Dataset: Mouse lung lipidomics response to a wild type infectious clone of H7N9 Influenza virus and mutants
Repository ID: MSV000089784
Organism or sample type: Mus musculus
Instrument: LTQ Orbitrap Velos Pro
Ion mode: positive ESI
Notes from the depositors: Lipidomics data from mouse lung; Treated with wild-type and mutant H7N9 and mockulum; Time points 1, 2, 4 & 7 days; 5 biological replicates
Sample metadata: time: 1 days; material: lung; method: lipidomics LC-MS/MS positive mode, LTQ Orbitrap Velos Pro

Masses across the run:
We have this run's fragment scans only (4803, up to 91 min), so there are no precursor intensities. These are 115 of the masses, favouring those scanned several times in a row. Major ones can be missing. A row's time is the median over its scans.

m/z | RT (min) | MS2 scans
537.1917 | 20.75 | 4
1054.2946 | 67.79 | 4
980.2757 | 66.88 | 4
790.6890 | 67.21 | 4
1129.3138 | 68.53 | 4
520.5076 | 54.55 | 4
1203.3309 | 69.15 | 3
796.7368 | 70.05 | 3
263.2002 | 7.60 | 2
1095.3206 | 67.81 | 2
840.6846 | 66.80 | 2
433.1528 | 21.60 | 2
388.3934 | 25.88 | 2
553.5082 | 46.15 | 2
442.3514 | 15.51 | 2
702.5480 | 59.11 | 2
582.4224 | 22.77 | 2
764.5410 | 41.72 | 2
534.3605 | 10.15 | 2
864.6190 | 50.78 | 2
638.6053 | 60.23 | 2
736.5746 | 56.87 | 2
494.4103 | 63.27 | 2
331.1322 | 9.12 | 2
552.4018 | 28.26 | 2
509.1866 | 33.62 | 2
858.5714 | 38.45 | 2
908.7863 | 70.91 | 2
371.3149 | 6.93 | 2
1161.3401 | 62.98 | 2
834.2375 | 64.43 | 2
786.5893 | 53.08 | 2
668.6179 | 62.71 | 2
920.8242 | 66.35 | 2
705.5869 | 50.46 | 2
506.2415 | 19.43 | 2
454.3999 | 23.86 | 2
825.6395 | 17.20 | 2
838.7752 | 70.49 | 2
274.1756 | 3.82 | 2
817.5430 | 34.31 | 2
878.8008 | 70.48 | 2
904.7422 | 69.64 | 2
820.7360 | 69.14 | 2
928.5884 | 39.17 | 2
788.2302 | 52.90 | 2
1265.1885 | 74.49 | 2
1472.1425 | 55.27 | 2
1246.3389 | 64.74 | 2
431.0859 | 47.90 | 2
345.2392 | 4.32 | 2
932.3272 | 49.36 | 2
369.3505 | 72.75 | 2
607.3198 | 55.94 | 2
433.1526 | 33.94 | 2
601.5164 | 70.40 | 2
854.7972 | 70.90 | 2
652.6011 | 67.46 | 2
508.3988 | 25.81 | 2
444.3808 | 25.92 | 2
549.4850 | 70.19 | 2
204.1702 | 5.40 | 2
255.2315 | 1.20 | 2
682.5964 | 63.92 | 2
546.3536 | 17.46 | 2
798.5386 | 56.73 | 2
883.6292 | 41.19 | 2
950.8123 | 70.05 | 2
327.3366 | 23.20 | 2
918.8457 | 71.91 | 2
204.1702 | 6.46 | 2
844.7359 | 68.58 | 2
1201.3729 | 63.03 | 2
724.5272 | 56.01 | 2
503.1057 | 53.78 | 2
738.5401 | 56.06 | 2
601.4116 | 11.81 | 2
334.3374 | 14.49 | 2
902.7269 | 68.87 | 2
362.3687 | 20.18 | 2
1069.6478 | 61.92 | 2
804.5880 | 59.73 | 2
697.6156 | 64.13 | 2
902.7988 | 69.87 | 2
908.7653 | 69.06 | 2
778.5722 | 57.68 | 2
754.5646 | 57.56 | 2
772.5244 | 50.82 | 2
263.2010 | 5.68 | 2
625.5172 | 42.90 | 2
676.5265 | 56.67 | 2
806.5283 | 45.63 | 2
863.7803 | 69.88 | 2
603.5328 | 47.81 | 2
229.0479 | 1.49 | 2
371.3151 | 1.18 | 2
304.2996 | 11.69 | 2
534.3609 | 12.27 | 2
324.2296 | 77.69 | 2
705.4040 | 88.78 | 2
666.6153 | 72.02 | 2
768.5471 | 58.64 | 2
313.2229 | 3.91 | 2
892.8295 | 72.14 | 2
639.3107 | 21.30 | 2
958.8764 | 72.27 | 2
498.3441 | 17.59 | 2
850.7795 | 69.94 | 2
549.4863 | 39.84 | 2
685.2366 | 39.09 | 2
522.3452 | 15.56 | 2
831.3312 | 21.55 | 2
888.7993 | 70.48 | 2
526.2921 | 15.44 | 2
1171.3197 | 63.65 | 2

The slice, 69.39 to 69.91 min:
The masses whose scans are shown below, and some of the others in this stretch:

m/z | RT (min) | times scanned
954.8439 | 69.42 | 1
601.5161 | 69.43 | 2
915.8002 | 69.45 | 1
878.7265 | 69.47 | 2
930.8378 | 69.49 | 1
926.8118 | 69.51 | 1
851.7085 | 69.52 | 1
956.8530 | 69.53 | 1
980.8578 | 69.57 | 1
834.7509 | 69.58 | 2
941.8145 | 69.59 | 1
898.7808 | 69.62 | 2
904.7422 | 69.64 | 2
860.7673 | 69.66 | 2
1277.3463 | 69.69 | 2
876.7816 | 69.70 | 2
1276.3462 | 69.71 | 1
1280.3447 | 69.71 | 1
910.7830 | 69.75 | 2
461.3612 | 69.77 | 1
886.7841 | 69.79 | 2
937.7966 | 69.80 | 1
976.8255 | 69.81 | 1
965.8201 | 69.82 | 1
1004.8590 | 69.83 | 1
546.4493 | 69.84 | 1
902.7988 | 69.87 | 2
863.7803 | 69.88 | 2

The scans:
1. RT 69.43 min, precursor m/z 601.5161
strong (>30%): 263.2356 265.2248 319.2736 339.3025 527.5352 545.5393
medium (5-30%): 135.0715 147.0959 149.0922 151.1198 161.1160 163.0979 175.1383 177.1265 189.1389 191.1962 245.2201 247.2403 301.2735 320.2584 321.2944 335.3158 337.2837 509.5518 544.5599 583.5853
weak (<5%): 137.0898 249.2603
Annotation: Best ion formula, uncertain: C39H69O4+. A better scan would help confirm this. Some main peaks are unassigned, so the spectrum may be mixed.

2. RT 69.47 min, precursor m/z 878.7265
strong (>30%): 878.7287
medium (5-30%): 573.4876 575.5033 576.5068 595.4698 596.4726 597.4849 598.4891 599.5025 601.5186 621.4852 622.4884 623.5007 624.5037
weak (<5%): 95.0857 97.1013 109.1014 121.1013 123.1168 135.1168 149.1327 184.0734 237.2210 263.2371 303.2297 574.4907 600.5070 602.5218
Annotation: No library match. No formula scored well. Fragments with one fitting formula: 149.1327 C11H17+, 135.1168 C10H15+, 123.1168 C9H15+, 121.1013 C9H13+, 109.1014 C8H13+, 97.1013 C7H13+, 95.0857 C7H11+.

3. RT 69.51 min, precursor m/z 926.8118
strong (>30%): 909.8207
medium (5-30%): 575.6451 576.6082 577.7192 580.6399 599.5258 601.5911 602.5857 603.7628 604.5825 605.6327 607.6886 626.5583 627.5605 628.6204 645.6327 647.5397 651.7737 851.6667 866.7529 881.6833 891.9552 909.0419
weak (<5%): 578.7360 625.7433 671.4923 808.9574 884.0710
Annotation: Best ion formula, uncertain: C59H108NO6+.

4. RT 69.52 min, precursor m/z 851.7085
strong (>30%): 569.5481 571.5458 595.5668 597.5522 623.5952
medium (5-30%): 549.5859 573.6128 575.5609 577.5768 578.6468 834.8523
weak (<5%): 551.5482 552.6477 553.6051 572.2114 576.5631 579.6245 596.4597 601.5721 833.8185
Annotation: Best ion formula, uncertain: C53H96NaO6+.
Peak assignments: 623.5952 = C40H79O4+; 595.5668 = C38H75O4+; 571.5458 = C39H71O2+; 569.5481 = C36H73O4+

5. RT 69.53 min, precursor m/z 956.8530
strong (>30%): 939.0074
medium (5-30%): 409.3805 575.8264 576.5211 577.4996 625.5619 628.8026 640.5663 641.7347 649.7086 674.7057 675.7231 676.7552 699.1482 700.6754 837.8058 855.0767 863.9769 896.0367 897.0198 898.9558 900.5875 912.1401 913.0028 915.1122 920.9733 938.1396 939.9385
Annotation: Best ion formula, uncertain: C61H112NO6+. What was isolated is the M+2 isotope of that ion.

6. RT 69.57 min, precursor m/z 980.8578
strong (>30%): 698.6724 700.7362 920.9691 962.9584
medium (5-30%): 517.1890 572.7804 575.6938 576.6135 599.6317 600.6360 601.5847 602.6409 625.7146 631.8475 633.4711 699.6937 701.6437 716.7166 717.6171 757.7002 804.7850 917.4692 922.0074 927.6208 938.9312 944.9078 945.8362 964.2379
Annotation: Best ion formula, uncertain: C63H114NO6+. A better scan would help confirm this.

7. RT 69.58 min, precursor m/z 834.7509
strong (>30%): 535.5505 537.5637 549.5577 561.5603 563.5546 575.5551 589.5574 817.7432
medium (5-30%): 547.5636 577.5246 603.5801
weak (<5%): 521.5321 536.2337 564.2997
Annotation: Best ion formula, uncertain: C52H100NO6+.

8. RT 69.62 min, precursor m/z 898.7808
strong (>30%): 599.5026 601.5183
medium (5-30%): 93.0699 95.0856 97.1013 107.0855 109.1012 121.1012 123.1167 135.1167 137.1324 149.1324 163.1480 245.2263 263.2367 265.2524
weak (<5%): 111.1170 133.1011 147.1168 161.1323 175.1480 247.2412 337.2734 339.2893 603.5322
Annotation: Level 3: TG 54:5 | C57H100O6 | [M+NH4]+.
Peak assignments: 601.5183 = C39H69O4+; 599.5026 = C39H67O4+; 339.2893 = C21H39O3+; 337.2734 = C21H37O3+; 265.2524 = C18H33O+; 263.2367 = C18H31O+; 247.2412 = C18H31+; 245.2263 = C18H29+; 175.1480 = C13H19+; 163.1480 = C12H19+; 161.1323 = C12H17+; 149.1324 = C11H17+; 137.1324 = C10H17+; 135.1167 = C10H15+; 133.1011 = C10H13+; 123.1167 = C9H15+; 121.1012 = C9H13+; 109.1012 = C8H13+; 107.0855 = C8H11+; 97.1013 = C7H13+; 95.0856 = C7H11+; 93.0699 = C7H9+

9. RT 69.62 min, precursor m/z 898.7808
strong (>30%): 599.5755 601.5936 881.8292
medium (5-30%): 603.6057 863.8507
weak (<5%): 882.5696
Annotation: The ion is C57H104NO6+. Class: Glycerolipids. A better scan would help confirm this.
Peak assignments: 603.6057 = C41H79O2+; 601.5936 = C41H77O2+; 599.5755 = C41H75O2+

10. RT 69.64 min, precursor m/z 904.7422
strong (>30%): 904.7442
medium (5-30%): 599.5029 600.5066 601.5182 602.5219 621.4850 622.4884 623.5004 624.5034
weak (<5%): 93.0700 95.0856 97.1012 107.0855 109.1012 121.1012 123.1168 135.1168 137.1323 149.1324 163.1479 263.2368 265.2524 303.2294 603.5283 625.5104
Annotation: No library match. No formula scored well. Fragments with one fitting formula: 135.1168 C10H15+, 123.1168 C9H15+, 121.1012 C9H13+, 109.1012 C8H13+, 95.0856 C7H11+.

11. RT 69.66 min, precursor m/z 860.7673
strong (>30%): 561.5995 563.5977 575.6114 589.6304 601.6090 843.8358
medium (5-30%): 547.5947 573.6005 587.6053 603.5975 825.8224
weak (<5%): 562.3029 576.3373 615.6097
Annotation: Best ion formula, uncertain: C54H102NO6+.

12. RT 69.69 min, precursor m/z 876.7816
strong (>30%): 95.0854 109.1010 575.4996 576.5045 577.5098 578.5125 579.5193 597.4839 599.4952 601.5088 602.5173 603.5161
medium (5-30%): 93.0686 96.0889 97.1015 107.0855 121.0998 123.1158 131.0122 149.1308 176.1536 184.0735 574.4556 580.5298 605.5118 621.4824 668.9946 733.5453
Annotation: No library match. No formula scored well. Fragments with one fitting formula: 109.1010 C8H13+, 107.0855 C8H11+, 97.1015 C7H13+, 95.0854 C7H11+.

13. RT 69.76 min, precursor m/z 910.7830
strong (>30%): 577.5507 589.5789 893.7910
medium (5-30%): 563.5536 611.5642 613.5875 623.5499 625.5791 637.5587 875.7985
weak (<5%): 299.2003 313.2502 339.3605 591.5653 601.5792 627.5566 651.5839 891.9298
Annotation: Best ion formula, uncertain: C58H104NO6+.

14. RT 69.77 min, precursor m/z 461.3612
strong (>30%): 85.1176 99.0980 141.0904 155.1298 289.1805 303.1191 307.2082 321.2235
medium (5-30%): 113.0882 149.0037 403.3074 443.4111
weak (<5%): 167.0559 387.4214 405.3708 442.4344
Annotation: Best ion formula, uncertain: C29H49O4+. Some main peaks are unassigned, so the spectrum may be mixed.

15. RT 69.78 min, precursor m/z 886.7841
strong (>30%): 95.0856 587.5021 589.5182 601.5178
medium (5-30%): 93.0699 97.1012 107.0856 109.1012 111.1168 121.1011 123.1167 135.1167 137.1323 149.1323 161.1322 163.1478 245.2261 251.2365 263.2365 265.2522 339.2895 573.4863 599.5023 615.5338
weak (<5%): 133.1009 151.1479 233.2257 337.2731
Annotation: Lipid: TG 53:4 (C56H100O6, [M+NH4]+). Sum composition; the individual chains are not resolved.
Peak assignments: 615.5338 = C40H71O4+; 601.5178 = C39H69O4+; 599.5023 = C39H67O4+; 589.5182 = C38H69O4+; 587.5021 = C38H67O4+; 573.4863 = C37H65O4+; 339.2895 = C21H39O3+; 337.2731 = C21H37O3+; 265.2522 = C18H33O+; 263.2365 = C18H31O+; 251.2365 = C17H31O+; 245.2261 = C18H29+; 233.2257 = C17H29+; 163.1478 = C12H19+; 161.1322 = C12H17+; 151.1479 = C11H19+; 149.1323 = C11H17+; 137.1323 = C10H17+; 135.1167 = C10H15+; 133.1009 = C10H13+; 123.1167 = C9H15+; 121.1011 = C9H13+; 111.1168 = C8H15+; 109.1012 = C8H13+; 107.0856 = C8H11+; 97.1012 = C7H13+; 95.0856 = C7H11+; 93.0699 = C7H9+

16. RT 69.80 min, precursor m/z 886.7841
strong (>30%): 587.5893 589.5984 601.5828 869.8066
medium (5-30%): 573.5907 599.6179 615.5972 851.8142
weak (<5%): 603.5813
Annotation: Best ion formula, uncertain: C56H104NO6+.

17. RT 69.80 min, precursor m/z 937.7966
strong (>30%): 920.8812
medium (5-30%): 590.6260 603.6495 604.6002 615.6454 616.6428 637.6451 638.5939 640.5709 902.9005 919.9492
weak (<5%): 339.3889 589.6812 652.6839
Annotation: Best ion formula, uncertain: C59H105N2O6+. This ion alone may not settle the call. Some main peaks are unassigned, so the spectrum may be mixed.

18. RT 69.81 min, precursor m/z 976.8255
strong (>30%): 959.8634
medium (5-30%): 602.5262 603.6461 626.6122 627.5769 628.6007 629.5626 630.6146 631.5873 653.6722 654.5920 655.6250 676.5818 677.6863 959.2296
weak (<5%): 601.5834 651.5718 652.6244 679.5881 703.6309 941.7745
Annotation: Best ion formula, uncertain: C63H110NO6+. A better scan would help confirm this. Some main peaks are unassigned, so the spectrum may be mixed.

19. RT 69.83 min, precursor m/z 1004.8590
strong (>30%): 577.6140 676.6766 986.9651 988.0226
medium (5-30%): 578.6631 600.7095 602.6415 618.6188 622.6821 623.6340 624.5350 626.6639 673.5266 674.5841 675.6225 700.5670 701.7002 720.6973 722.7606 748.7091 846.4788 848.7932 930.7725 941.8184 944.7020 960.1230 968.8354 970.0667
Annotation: Best ion formula, uncertain: C65H114NO6+.

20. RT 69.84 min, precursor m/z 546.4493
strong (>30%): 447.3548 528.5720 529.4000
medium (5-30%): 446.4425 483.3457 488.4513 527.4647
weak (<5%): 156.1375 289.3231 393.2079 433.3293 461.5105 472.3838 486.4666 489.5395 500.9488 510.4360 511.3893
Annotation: Best ion formula, uncertain: C34H60NO4+. Some main peaks are unassigned, so the spectrum may be mixed.

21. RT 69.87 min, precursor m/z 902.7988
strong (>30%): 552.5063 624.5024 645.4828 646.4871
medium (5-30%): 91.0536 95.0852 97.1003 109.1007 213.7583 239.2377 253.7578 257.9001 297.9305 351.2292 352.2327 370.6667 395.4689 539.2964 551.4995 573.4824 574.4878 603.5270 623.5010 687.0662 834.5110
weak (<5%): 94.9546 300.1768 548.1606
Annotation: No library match. No formula scored well. Fragments with one fitting formula: 109.1007 C8H13+, 95.0852 C7H11+, 91.0536 C7H7+.

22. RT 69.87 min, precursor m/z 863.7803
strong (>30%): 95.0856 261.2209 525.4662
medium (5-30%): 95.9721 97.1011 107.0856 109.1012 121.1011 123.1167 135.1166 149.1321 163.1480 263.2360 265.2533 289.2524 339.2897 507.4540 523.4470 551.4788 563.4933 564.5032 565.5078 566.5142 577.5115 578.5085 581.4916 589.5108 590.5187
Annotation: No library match. No formula scored well. Fragments with one fitting formula: 163.1480 C12H19+, 149.1321 C11H17+, 135.1166 C10H15+, 123.1167 C9H15+, 121.1011 C9H13+, 109.1012 C8H13+, 107.0856 C8H11+, 97.1011 C7H13+, 95.0856 C7H11+.

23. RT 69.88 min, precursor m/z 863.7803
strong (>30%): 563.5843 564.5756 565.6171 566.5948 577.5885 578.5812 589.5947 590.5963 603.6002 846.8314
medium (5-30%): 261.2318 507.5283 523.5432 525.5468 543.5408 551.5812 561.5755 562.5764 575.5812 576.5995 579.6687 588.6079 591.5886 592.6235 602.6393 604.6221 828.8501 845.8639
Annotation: Best ion formula, uncertain: C53H103N2O6+. This ion alone may not settle the call.

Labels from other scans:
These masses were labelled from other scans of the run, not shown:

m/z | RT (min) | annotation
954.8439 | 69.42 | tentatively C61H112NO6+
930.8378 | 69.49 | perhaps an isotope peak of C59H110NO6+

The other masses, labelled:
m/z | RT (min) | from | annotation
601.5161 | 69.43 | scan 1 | tentatively C39H69O4+ (the spectrum may be mixed)
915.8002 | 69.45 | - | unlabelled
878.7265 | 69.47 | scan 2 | unlabelled
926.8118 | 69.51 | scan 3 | tentatively C59H108NO6+
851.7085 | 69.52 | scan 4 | tentatively C53H96NaO6+
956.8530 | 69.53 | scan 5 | perhaps an isotope peak of C61H112NO6+
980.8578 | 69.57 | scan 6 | tentatively C63H114NO6+
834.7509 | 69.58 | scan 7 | tentatively C52H100NO6+
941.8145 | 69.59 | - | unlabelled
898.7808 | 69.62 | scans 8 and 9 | TG 54:5, C57H100O6 [M+NH4]+
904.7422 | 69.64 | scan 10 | unlabelled
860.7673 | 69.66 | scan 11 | tentatively C54H102NO6+
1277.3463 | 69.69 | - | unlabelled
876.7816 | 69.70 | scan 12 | unlabelled
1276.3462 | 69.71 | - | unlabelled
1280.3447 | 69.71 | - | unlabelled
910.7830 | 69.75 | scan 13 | tentatively C58H104NO6+
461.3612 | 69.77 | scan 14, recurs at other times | tentatively C29H49O4+ (the spectrum may be mixed) (perhaps background, or a peak's tail)
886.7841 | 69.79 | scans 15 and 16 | TG 53:4, C56H100O6 [M+NH4]+
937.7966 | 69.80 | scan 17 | tentatively C59H105N2O6+ (the spectrum may be mixed)
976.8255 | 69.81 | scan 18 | tentatively C63H110NO6+ (the spectrum may be mixed)
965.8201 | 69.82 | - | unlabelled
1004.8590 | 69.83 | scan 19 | tentatively C65H114NO6+
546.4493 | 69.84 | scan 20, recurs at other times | tentatively C34H60NO4+ (the spectrum may be mixed) (perhaps background, or a peak's tail)
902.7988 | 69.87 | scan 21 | unlabelled
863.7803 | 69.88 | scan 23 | tentatively C53H103N2O6+